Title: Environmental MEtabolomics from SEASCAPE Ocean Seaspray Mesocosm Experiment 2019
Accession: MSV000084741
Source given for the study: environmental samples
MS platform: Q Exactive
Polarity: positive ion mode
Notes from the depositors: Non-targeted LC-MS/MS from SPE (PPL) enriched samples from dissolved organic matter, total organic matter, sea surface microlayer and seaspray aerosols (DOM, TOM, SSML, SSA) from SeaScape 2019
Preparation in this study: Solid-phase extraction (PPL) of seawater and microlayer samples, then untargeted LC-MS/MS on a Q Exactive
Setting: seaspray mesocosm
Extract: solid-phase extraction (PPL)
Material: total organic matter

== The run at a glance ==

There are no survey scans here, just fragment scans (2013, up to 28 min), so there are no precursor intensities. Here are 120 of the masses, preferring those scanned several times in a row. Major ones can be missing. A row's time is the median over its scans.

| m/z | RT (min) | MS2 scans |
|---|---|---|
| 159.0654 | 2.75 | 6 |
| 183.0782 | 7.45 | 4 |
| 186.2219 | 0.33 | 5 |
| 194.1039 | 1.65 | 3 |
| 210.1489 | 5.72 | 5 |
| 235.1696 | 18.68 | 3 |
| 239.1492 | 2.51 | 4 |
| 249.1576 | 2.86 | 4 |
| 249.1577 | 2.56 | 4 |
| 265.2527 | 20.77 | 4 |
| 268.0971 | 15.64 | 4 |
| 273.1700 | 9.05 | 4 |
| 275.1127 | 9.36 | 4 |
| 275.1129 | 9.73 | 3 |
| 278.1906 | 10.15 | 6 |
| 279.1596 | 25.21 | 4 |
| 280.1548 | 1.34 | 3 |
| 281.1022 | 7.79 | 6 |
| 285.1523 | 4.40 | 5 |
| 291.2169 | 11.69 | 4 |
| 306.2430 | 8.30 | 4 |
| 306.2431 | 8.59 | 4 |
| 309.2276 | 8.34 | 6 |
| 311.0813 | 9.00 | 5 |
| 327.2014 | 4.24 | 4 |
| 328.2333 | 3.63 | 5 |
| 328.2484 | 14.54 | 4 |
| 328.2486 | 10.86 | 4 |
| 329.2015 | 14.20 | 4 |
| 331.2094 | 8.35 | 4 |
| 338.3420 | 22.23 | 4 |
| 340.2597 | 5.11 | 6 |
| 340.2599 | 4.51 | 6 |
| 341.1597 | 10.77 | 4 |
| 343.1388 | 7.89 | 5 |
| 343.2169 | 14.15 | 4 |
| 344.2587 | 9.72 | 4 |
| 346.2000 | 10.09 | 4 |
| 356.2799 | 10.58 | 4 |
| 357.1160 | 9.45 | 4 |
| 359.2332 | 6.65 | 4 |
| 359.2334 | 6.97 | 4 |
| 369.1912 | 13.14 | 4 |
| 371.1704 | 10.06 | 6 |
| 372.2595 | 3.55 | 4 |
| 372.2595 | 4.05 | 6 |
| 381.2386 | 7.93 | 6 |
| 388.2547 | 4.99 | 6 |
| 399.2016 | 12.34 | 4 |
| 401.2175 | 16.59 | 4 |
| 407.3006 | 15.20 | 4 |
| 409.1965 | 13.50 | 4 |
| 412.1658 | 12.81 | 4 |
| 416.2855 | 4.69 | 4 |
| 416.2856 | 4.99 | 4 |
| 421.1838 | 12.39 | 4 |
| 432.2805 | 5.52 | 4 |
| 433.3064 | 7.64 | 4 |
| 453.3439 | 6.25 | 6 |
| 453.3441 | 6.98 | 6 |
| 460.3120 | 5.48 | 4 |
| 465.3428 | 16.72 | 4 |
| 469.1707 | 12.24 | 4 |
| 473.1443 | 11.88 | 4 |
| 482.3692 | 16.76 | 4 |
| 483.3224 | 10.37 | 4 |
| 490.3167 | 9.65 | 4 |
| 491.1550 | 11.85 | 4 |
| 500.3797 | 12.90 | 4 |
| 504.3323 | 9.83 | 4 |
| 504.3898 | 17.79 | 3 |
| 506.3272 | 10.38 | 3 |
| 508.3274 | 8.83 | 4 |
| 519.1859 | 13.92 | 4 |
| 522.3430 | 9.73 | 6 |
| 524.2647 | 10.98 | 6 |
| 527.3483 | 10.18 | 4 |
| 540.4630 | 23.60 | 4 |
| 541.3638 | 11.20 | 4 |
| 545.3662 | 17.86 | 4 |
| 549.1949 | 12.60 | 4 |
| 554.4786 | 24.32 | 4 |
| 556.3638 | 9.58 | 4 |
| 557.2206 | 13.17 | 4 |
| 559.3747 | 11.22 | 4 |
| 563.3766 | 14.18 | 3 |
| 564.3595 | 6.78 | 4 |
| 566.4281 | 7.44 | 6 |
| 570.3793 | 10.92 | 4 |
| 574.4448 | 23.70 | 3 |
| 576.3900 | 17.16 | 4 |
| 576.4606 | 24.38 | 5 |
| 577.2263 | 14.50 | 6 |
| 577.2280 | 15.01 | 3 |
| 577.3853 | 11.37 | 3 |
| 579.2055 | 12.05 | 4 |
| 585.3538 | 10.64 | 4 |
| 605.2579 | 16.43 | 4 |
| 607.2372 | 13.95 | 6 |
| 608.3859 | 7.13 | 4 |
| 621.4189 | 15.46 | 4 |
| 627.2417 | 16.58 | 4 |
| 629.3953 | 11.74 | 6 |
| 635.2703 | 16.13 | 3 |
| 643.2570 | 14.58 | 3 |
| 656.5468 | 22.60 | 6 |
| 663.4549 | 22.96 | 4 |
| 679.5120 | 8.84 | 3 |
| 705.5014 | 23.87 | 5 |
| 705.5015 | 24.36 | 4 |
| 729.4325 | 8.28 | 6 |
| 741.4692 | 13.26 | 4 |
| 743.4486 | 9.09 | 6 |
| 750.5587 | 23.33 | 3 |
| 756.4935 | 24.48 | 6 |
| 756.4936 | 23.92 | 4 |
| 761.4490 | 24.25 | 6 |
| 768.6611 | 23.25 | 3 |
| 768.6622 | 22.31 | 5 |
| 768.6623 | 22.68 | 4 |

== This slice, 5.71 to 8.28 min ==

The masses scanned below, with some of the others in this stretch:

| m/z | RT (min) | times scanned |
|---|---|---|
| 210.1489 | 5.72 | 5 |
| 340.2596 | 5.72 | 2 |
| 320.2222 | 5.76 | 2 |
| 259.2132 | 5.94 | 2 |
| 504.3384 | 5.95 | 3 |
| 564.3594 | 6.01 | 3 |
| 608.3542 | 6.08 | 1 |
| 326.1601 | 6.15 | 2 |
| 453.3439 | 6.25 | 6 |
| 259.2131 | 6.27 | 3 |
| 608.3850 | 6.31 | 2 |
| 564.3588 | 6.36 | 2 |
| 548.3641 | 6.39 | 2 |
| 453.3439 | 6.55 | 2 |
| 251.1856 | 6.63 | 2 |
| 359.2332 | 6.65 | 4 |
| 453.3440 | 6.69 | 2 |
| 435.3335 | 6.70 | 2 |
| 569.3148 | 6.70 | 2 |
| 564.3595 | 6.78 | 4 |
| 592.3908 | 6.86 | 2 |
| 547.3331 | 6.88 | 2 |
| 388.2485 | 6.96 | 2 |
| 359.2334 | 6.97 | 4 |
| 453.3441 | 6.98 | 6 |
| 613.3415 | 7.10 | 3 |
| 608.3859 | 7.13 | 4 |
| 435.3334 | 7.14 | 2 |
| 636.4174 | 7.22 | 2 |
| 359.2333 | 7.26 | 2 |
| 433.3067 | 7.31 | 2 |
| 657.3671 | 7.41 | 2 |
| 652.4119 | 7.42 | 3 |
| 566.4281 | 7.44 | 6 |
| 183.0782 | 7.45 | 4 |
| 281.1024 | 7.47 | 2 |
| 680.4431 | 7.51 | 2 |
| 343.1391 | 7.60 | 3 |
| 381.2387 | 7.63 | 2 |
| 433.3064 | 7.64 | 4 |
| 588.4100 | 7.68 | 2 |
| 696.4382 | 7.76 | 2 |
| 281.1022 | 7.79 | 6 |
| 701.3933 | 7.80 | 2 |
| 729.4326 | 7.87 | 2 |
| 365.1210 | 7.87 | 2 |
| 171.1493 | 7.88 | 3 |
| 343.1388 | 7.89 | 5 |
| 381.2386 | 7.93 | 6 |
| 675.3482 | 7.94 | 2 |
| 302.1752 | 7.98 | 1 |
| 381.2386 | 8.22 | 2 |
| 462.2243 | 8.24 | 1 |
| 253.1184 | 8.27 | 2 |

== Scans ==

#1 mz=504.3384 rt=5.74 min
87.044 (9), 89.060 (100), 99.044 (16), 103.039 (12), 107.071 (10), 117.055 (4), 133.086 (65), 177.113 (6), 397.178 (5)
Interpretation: Ion C22H50NO11+, likely [M+NH4]+ of C22H46O11; structure open. Likely class: Organooxygen compounds.
Peak formulas, by exact mass:
- 87.044 C4H7O2+
- 89.060 C4H9O2+
- 99.044 C5H7O2+
- 103.039 C4H7O3+
- 107.071 C4H11O3+
- 117.055 C5H9O3+
- 133.086 C6H13O3+
Structure candidates for C22H46O11 [M+NH4]+, most likely first:
- CCOCCOCCOCCOCCOCCOCCOCCOCCOCCOCCO, p=0.10
- OCCOCCOCCOCCOCCCCOCCOCCOCCOCCOCCO, p=0.07
- none of these, p=0.83

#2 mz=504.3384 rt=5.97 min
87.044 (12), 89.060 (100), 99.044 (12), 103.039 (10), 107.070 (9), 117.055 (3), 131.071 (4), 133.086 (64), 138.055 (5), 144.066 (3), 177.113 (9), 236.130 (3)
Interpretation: Ion C22H50NO11+, likely [M+NH4]+ of C22H46O11; structure open.
Peak formulas, by exact mass:
- 87.044 C4H7O2+
- 89.060 C4H9O2+
- 99.044 C5H7O2+
- 103.039 C4H7O3+
- 107.070 C4H11O3+
- 131.071 C6H11O3+
- 133.086 C6H13O3+
- 177.113 C8H17O4+
Structure candidates for C22H46O11 [M+NH4]+, most likely first:
- CCOCCOCCOCCOCCOCCOCCOCCOCCOCCOCCO, p=0.10
- OCCOCCOCCOCCOCCCCOCCOCCOCCOCCOCCO, p=0.07
- none of these, p=0.83

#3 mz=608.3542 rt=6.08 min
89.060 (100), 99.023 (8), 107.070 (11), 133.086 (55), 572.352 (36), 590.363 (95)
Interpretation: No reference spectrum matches. No formula scored well. Small ions: 133.086 C6H13O3+, 107.070 C4H11O3+, 89.060 C4H9O2+. Possible markers: 133.086 (polyethylene glycol unit), 89.060 (polyethylene glycol unit).

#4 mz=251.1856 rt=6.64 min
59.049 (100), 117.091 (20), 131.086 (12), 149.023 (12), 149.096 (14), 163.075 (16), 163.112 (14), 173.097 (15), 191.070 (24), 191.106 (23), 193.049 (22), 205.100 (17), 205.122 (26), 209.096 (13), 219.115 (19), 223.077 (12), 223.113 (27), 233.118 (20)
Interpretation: Ion formula C12H27O5+; adduct and structure open. A better scan would help confirm this.

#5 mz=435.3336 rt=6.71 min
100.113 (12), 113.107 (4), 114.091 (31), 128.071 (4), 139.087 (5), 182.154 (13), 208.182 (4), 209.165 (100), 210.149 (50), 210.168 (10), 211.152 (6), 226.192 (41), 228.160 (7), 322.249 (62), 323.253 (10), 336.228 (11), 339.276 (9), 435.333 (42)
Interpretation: Tentative composition C24H43N4O3+.
Peak formulas, by exact mass:
- 113.107 C6H13N2+
- 114.091 C6H12NO+
- 128.071 C6H10NO2+
- 139.087 C7H11N2O+
- 182.154 C11H20NO+
- 208.182 C12H22N3+
- 209.165 C12H21N2O+
- 210.149 C12H20NO2+
- 226.192 C12H24N3O+
- 228.160 C12H22NO3+
- 322.249 C18H32N3O2+
- 336.228 C18H30N3O3+ (loss of C6H13N)
- 339.276 C18H35N4O2+ (loss of C6H8O)
- 435.333 C24H43N4O3+ (precursor)

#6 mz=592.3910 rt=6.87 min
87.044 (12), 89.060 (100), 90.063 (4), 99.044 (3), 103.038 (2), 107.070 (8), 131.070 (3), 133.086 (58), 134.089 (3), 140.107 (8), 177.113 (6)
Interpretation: Ion C26H58NO13+, likely [M+NH4]+ of C26H54O13; structure open. Likely class: Organooxygen compounds.
Peak formulas, by exact mass:
- 87.044 C4H7O2+
- 89.060 C4H9O2+
- 107.070 C4H11O3+
- 133.086 C6H13O3+
- 177.113 C8H17O4+
Structure candidates for C26H54O13 [M+NH4]+, most likely first:
- CCOCCOCCOCCOCCOCCOCCOCCOCCOCCOCCOCCOCCO, p=0.43
- OCCOCCOCCOCCOCCOCCCCOCCOCCOCCOCCOCCOCCO, p=0.05
- none of these, p=0.52

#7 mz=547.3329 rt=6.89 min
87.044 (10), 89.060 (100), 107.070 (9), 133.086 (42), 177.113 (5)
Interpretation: [M+H]+ of C24H50O13, probably dodecaethylene glycol, OCCOCCOCCOCCOCCOCCOCCOCCOCCOCCOCCOCCO.
Peak formulas, by exact mass:
- 87.044 C4H7O2+
- 89.060 C4H9O2+
- 107.070 C4H11O3+
- 133.086 C6H13O3+
- 177.113 C8H17O4+
Structure candidates for C24H50O13 [M+H]+, most likely first:
- dodecaethylene glycol, OCCOCCOCCOCCOCCOCCOCCOCCOCCOCCOCCOCCO, p=0.84
- none of these, p=0.16

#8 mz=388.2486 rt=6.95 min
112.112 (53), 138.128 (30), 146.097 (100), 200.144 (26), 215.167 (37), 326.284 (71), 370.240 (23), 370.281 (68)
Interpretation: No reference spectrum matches. No formula scored well. Small ions: 146.097 C10H12N+, 138.128 C9H16N+, 112.112 C7H14N+.

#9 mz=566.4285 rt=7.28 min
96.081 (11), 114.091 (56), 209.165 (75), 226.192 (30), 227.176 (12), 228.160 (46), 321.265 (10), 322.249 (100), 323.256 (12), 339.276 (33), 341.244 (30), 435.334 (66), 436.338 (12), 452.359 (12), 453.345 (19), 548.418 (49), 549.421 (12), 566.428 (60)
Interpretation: Tentative composition C30H56N5O5+.
Peak formulas, by exact mass:
- 96.081 C6H10N+
- 114.091 C6H12NO+
- 209.165 C12H21N2O+
- 226.192 C12H24N3O+
- 227.176 C12H23N2O2+
- 228.160 C12H22NO3+
- 321.265 C18H33N4O+
- 322.249 C18H32N3O2+
- 323.256 C18H33N3O2+•
- 339.276 C18H35N4O2+
- 341.244 C18H33N2O4+
- 435.334 C24H43N4O3+
- 452.359 C24H46N5O3+
- 453.345 C24H45N4O4+
- 548.418 C30H54N5O4+ (loss of H2O)
- 566.428 C30H56N5O5+ (precursor)
Structure candidates for C30H55N5O5 [M+H]+, most likely first:
- O=C1CCCCCNC(=O)CCCCCNC(=O)CCCCCNC(=O)CCCCCNC(=O)CCCCCN1, p=0.11
- N#CCCCCCNC(=O)CCCCCNC(=O)CCCCCNC(=O)CCCCCNC(=O)CCCCCO (in silico), p=0.07
- none of these, p=0.82

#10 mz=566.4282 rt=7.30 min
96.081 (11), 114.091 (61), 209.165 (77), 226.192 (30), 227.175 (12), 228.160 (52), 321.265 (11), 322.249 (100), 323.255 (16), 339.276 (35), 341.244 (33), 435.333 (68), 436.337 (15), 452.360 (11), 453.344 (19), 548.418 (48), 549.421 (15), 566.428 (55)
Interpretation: Tentative composition C30H56N5O5+.
Peak formulas, by exact mass:
- 96.081 C6H10N+
- 114.091 C6H12NO+
- 209.165 C12H21N2O+
- 226.192 C12H24N3O+
- 227.175 C12H23N2O2+
- 228.160 C12H22NO3+
- 321.265 C18H33N4O+
- 322.249 C18H32N3O2+
- 339.276 C18H35N4O2+
- 341.244 C18H33N2O4+
- 435.333 C24H43N4O3+
- 452.360 C24H46N5O3+
- 453.344 C24H45N4O4+
- 548.418 C30H54N5O4+ (loss of H2O)
- 566.428 C30H56N5O5+ (precursor)
Structure candidates for C30H55N5O5 [M+H]+, most likely first:
- O=C1CCCCCNC(=O)CCCCCNC(=O)CCCCCNC(=O)CCCCCNC(=O)CCCCCN1, p=0.11
- N#CCCCCCNC(=O)CCCCCNC(=O)CCCCCNC(=O)CCCCCNC(=O)CCCCCO (in silico), p=0.07
- none of these, p=0.82

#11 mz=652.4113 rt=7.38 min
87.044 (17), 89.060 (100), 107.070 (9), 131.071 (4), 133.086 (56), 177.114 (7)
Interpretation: [M+NH4]+ of C28H58O15, probably HO-PEG14-OH, OCCOCCOCCOCCOCCOCCOCCOCCOCCOCCOCCOCCOCCOCCO.
Peak formulas, by exact mass:
- 87.044 C4H7O2+
- 89.060 C4H9O2+
- 107.070 C4H11O3+
- 133.086 C6H13O3+
Structure candidates for C28H58O15 [M+NH4]+, most likely first:
- HO-PEG14-OH, OCCOCCOCCOCCOCCOCCOCCOCCOCCOCCOCCOCCOCCOCCO, p=0.86
- none of these, p=0.14

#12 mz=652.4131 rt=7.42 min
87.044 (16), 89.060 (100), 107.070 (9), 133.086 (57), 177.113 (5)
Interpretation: [M+NH4]+ of C28H58O15, probably HO-PEG14-OH, OCCOCCOCCOCCOCCOCCOCCOCCOCCOCCOCCOCCOCCOCCO. Likely class: Organooxygen compounds.
Peak formulas, by exact mass:
- 87.044 C4H7O2+
- 89.060 C4H9O2+
- 107.070 C4H11O3+
- 133.086 C6H13O3+
- 177.113 C8H17O4+
Structure candidates for C28H58O15 [M+NH4]+, most likely first:
- HO-PEG14-OH, OCCOCCOCCOCCOCCOCCOCCOCCOCCOCCOCCOCCOCCOCCO, p=0.86
- none of these, p=0.14

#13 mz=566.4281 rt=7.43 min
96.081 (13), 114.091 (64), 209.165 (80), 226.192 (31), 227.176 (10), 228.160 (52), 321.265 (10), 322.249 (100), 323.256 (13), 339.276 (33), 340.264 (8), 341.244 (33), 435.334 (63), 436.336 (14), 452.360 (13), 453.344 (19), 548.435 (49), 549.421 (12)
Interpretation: Tentative composition C30H56N5O5+.
Peak formulas, by exact mass:
- 96.081 C6H10N+
- 114.091 C6H12NO+
- 209.165 C12H21N2O+
- 226.192 C12H24N3O+
- 227.176 C12H23N2O2+
- 228.160 C12H22NO3+
- 321.265 C18H33N4O+
- 322.249 C18H32N3O2+
- 323.256 C18H33N3O2+•
- 339.276 C18H35N4O2+
- 341.244 C18H33N2O4+
- 435.334 C24H43N4O3+
- 452.360 C24H46N5O3+
- 453.344 C24H45N4O4+
Structure candidates for C30H55N5O5 [M+H]+, most likely first:
- O=C1CCCCCNC(=O)CCCCCNC(=O)CCCCCNC(=O)CCCCCNC(=O)CCCCCN1, p=0.11
- N#CCCCCCNC(=O)CCCCCNC(=O)CCCCCNC(=O)CCCCCNC(=O)CCCCCO (in silico), p=0.07
- none of these, p=0.82

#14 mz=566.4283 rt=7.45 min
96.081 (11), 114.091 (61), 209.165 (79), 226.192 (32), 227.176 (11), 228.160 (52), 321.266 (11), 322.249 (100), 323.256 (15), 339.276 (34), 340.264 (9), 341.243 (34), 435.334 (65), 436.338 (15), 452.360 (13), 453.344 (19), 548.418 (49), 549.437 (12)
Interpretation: Tentative composition C30H56N5O5+.
Peak formulas, by exact mass:
- 96.081 C6H10N+
- 114.091 C6H12NO+
- 209.165 C12H21N2O+
- 226.192 C12H24N3O+
- 227.176 C12H23N2O2+
- 228.160 C12H22NO3+
- 321.266 C18H33N4O+
- 322.249 C18H32N3O2+
- 339.276 C18H35N4O2+
- 341.243 C18H33N2O4+
- 435.334 C24H43N4O3+
- 452.360 C24H46N5O3+
- 453.344 C24H45N4O4+
- 548.418 C30H54N5O4+ (loss of H2O)
Structure candidates for C30H55N5O5 [M+H]+, most likely first:
- O=C1CCCCCNC(=O)CCCCCNC(=O)CCCCCNC(=O)CCCCCNC(=O)CCCCCN1, p=0.11
- N#CCCCCCNC(=O)CCCCCNC(=O)CCCCCNC(=O)CCCCCNC(=O)CCCCCO (in silico), p=0.07
- none of these, p=0.82

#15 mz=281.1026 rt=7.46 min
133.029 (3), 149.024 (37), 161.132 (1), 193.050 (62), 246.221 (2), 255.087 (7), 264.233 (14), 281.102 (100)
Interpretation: Tentative composition C14H17O6+.
Peak formulas, by exact mass:
- 133.029 C8H5O2+
- 149.024 C8H5O3+
- 193.050 C10H9O4+ (loss of C4H8O2)
- 255.087 C12H15O6+ (loss of C2H2)
- 281.102 C14H17O6+ (precursor)
Structure candidates for C14H16O6 [M+H]+, most likely first:
- O=C1OCCOCCOCCOC(=O)c2cccc1c2, p=0.26
- O=C1OCCOCCOCCOC(=O)c2ccccc21 (in silico), p=0.03
- none of these, p=0.71

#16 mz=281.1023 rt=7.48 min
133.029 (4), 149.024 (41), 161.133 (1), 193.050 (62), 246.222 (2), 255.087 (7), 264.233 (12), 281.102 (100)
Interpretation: Tentative composition C14H17O6+.
Peak formulas, by exact mass:
- 133.029 C8H5O2+
- 149.024 C8H5O3+
- 193.050 C10H9O4+ (loss of C4H8O2)
- 255.087 C12H15O6+ (loss of C2H2)
- 281.102 C14H17O6+ (precursor)
Structure candidates for C14H16O6 [M+H]+, most likely first:
- O=C1OCCOCCOCCOC(=O)c2cccc1c2, p=0.26
- O=C1OCCOCCOCCOC(=O)c2ccccc21 (in silico), p=0.03
- none of these, p=0.71

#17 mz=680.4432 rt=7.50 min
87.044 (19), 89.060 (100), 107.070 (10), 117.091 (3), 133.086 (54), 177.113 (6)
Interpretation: Ion C30H66NO15+, likely [M+NH4]+ of C30H62O15; structure open. Likely class: Organooxygen compounds.
Peak formulas, by exact mass:
- 87.044 C4H7O2+
- 89.060 C4H9O2+
- 107.070 C4H11O3+
- 133.086 C6H13O3+
- 177.113 C8H17O4+
Structure candidates for C30H62O15 [M+NH4]+, most likely first:
- CCOCCOCCOCCOCCOCCOCCOCCOCCOCCOCCOCCOCCOCCOCCO, p=0.43
- OCCOCCOCCOCCOCCOCCOCCCCOCCOCCOCCOCCOCCOCCOCCO, p=0.17
- none of these, p=0.40

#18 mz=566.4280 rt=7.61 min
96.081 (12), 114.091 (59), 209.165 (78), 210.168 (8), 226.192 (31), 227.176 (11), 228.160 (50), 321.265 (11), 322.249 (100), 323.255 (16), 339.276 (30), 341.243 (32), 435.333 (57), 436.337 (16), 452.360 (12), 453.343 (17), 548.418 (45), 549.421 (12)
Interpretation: Tentative composition C30H56N5O5+.
Peak formulas, by exact mass:
- 96.081 C6H10N+
- 114.091 C6H12NO+
- 209.165 C12H21N2O+
- 226.192 C12H24N3O+
- 227.176 C12H23N2O2+
- 228.160 C12H22NO3+
- 321.265 C18H33N4O+
- 322.249 C18H32N3O2+
- 339.276 C18H35N4O2+
- 341.243 C18H33N2O4+
- 435.333 C24H43N4O3+
- 452.360 C24H46N5O3+
- 453.343 C24H45N4O4+
- 548.418 C30H54N5O4+ (loss of H2O)
Structure candidates for C30H55N5O5 [M+H]+, most likely first:
- O=C1CCCCCNC(=O)CCCCCNC(=O)CCCCCNC(=O)CCCCCNC(=O)CCCCCN1, p=0.11
- N#CCCCCCNC(=O)CCCCCNC(=O)CCCCCNC(=O)CCCCCNC(=O)CCCCCO (in silico), p=0.07
- none of these, p=0.82

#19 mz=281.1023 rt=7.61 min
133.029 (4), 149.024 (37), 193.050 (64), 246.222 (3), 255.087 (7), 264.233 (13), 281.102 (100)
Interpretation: Tentative composition C14H17O6+.
Peak formulas, by exact mass:
- 133.029 C8H5O2+
- 149.024 C8H5O3+
- 193.050 C10H9O4+ (loss of C4H8O2)
- 255.087 C12H15O6+ (loss of C2H2)
- 281.102 C14H17O6+ (precursor)
Structure candidates for C14H16O6 [M+H]+, most likely first:
- O=C1OCCOCCOCCOC(=O)c2cccc1c2, p=0.26
- O=C1OCCOCCOCCOC(=O)c2ccccc21 (in silico), p=0.03
- none of these, p=0.71

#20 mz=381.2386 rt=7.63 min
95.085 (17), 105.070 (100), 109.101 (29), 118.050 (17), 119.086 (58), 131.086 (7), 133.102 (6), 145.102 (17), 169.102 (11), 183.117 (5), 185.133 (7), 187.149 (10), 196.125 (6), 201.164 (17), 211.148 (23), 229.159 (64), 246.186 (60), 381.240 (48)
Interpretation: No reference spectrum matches. Formula candidates: C20H33N2O5+, score 0.78. If right, neutral C20H32N2O5, [M+H]+. If C20H33N2O5+: peaks explained: 246.186 C16H24NO+, 229.159 C16H21O+, 201.164 C15H21+, 187.149 C14H19+, 185.133 C14H17+, 183.117 C14H15+, 169.102 C13H13+, 145.102 C11H13+, 133.102 C10H13+, 131.086 C10H11+, 119.086 C9H11+, 118.050 C4H8NO3+, 109.101 C8H13+, 105.070 C8H9+, 95.085 C7H11+.

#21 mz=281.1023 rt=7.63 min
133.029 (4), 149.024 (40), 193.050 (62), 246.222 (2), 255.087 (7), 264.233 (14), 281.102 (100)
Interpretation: Tentative composition C14H17O6+.
Peak formulas, by exact mass:
- 133.029 C8H5O2+
- 149.024 C8H5O3+
- 193.050 C10H9O4+ (loss of C4H8O2)
- 255.087 C12H15O6+ (loss of C2H2)
- 281.102 C14H17O6+ (precursor)
Structure candidates for C14H16O6 [M+H]+, most likely first:
- O=C1OCCOCCOCCOC(=O)c2cccc1c2, p=0.26
- O=C1OCCOCCOCCOC(=O)c2ccccc21 (in silico), p=0.03
- none of these, p=0.71

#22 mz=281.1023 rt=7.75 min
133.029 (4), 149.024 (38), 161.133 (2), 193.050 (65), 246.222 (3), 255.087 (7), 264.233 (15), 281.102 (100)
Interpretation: Tentative composition C14H17O6+.
Peak formulas, by exact mass:
- 133.029 C8H5O2+
- 149.024 C8H5O3+
- 193.050 C10H9O4+ (loss of C4H8O2)
- 255.087 C12H15O6+ (loss of C2H2)
- 281.102 C14H17O6+ (precursor)
Structure candidates for C14H16O6 [M+H]+, most likely first:
- O=C1OCCOCCOCCOC(=O)c2cccc1c2, p=0.26
- O=C1OCCOCCOCCOC(=O)c2ccccc21 (in silico), p=0.03
- none of these, p=0.71

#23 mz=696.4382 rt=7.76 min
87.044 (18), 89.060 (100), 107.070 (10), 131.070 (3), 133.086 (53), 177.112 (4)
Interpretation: [M+NH4]+ of C30H62O16, probably HO-PEG15-OH, OCCOCCOCCOCCOCCOCCOCCOCCOCCOCCOCCOCCOCCOCCOCCO. Likely class: Organooxygen compounds.
Peak formulas, by exact mass:
- 87.044 C4H7O2+
- 89.060 C4H9O2+
- 107.070 C4H11O3+
- 133.086 C6H13O3+
- 177.112 C8H17O4+
Structure candidates for C30H62O16 [M+NH4]+, most likely first:
- HO-PEG15-OH, OCCOCCOCCOCCOCCOCCOCCOCCOCCOCCOCCOCCOCCOCCOCCO, p=0.89
- none of these, p=0.11

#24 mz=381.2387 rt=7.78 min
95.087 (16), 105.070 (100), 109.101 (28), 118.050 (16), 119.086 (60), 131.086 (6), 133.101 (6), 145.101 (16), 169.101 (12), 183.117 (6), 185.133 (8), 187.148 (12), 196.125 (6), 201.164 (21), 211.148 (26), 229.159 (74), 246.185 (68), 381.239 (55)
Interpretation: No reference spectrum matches. Formula candidates: C20H33N2O5+, score 0.49. Small ions: 169.101 C13H13+, 145.101 C11H13+, 133.101 C10H13+, 131.086 C10H11+, 119.086 C9H11+, 118.050 C4H8NO3+, 109.101 C8H13+, 105.070 C8H9+.

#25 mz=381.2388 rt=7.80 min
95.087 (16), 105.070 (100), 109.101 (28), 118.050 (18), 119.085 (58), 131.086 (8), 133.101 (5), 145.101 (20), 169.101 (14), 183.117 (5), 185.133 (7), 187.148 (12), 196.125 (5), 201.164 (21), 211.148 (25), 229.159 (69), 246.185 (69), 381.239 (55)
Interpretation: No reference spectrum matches. Formula candidates: C20H33N2O5+, score 0.59. If C20H33N2O5+: assigned product ions: 246.185 C16H24NO+, 229.159 C16H21O+, 201.164 C15H21+, 187.148 C14H19+, 185.133 C14H17+, 183.117 C14H15+, 169.101 C13H13+, 145.101 C11H13+, 133.101 C10H13+, 131.086 C10H11+, 119.085 C9H11+, 118.050 C4H8NO3+, 109.101 C8H13+, 105.070 C8H9+.

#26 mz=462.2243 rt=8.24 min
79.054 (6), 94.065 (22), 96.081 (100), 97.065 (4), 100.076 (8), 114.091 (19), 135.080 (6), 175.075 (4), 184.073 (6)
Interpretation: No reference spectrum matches. Formula candidates: C23H32N3O7+, score 0.36; C21H37NO8P+, score 0.14. Small ions: 114.091 C6H12NO+, 100.076 C5H10NO+, 96.081 C6H10N+, 94.065 C6H8N+, 79.054 C6H7+.

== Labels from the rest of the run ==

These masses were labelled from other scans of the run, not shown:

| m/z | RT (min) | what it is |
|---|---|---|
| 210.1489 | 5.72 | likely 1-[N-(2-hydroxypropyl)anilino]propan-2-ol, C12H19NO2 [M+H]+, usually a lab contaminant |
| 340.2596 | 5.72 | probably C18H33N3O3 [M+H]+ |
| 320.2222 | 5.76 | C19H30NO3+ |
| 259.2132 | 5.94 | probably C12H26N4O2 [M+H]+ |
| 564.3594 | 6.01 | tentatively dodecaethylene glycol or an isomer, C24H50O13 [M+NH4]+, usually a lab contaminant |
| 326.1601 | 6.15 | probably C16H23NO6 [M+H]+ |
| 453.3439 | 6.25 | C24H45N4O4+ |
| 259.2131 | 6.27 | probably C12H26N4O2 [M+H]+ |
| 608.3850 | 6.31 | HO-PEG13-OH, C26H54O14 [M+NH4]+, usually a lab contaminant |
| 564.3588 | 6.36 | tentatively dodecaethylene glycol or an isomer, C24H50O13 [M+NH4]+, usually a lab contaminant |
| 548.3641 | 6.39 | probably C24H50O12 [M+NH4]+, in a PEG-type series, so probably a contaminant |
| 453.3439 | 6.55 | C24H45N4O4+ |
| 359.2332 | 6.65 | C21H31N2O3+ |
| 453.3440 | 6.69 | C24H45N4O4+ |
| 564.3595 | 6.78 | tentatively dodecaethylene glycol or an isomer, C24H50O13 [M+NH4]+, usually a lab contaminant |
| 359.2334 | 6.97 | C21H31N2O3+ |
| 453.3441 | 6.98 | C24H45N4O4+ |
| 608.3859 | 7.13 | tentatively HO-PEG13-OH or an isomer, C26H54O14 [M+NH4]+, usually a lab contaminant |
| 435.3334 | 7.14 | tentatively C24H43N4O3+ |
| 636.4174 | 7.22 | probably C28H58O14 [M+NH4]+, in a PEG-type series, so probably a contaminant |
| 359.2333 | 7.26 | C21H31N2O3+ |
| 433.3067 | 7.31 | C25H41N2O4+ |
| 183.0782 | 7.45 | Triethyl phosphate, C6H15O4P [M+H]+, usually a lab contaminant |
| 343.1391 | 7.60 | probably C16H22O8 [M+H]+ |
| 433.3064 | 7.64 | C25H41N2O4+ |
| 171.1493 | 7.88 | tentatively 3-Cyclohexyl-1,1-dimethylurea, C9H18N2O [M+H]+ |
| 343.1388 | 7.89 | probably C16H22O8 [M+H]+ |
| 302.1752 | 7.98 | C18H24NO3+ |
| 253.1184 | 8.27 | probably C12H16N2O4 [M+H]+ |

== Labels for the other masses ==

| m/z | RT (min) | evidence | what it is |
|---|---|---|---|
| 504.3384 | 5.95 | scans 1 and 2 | probably C22H46O11 [M+NH4]+, in a PEG-type series, so probably a contaminant |
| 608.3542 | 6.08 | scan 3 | unknown |
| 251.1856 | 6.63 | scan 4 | probably C12H27O5+ |
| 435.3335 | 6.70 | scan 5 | tentatively C24H43N4O3+ |
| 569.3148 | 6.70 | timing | probably [M+Na]+ of the molecule that gives 564.3595 (tentatively dodecaethylene glycol or an isomer), usually a lab contaminant |
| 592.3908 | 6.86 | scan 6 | probably C26H54O13 [M+NH4]+, in a PEG-type series, so probably a contaminant |
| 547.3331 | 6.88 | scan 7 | likely dodecaethylene glycol, C24H50O13 [M+H]+, usually a lab contaminant |
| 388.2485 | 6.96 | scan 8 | unknown |
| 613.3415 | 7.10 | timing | probably [M+Na]+ of the molecule that gives 608.3859 (tentatively HO-PEG13-OH or an isomer), usually a lab contaminant |
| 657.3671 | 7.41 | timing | probably [M+Na]+ of the molecule that gives 652.4119 (likely HO-PEG14-OH), usually a lab contaminant |
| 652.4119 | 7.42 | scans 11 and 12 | likely HO-PEG14-OH, C28H58O15 [M+NH4]+, usually a lab contaminant |
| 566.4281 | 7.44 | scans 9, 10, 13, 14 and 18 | tentatively C30H56N5O5+ |
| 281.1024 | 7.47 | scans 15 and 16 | tentatively C14H17O6+ |
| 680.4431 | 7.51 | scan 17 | probably C30H62O15 [M+NH4]+, in a PEG-type series, so probably a contaminant |
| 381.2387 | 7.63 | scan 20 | unknown |
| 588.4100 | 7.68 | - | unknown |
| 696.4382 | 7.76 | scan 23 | likely HO-PEG15-OH, C30H62O16 [M+NH4]+, usually a lab contaminant |
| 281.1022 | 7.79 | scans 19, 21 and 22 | tentatively C14H17O6+ |
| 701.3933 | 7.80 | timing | probably [M+Na]+ of the molecule that gives 696.4382 (likely HO-PEG15-OH), usually a lab contaminant |
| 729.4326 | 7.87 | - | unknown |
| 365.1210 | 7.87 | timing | probably [M+Na]+ of the molecule that gives 343.1388 (C16H22O8) |
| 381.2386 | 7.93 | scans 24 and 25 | unknown |
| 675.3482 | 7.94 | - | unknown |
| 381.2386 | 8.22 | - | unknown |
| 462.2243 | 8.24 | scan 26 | unknown |

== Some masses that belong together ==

- At 6.78 min, 2 masses probably come from one molecule, tentatively dodecaethylene glycol or an isomer (C24H50O13), usually a lab contaminant: 564.3595 [M+NH4]+ and 569.3148 [M+Na]+.
- At 7.13 min, 2 masses probably come from one molecule, tentatively HO-PEG13-OH or an isomer (C26H54O14), usually a lab contaminant: 608.3859 [M+NH4]+ and 613.3415 [M+Na]+.
- At 7.42 min, 2 masses probably come from one molecule, likely HO-PEG14-OH (C28H58O15), usually a lab contaminant: 652.4119 [M+NH4]+ and 657.3671 [M+Na]+.
- At 7.76 min, 2 masses probably come from one molecule, likely HO-PEG15-OH (C30H62O16), usually a lab contaminant: 696.4382 [M+NH4]+ and 701.3933 [M+Na]+.
- At 7.89 min, 2 masses probably come from one molecule, C16H22O8: 343.1388 [M+H]+ and 365.1210 [M+Na]+.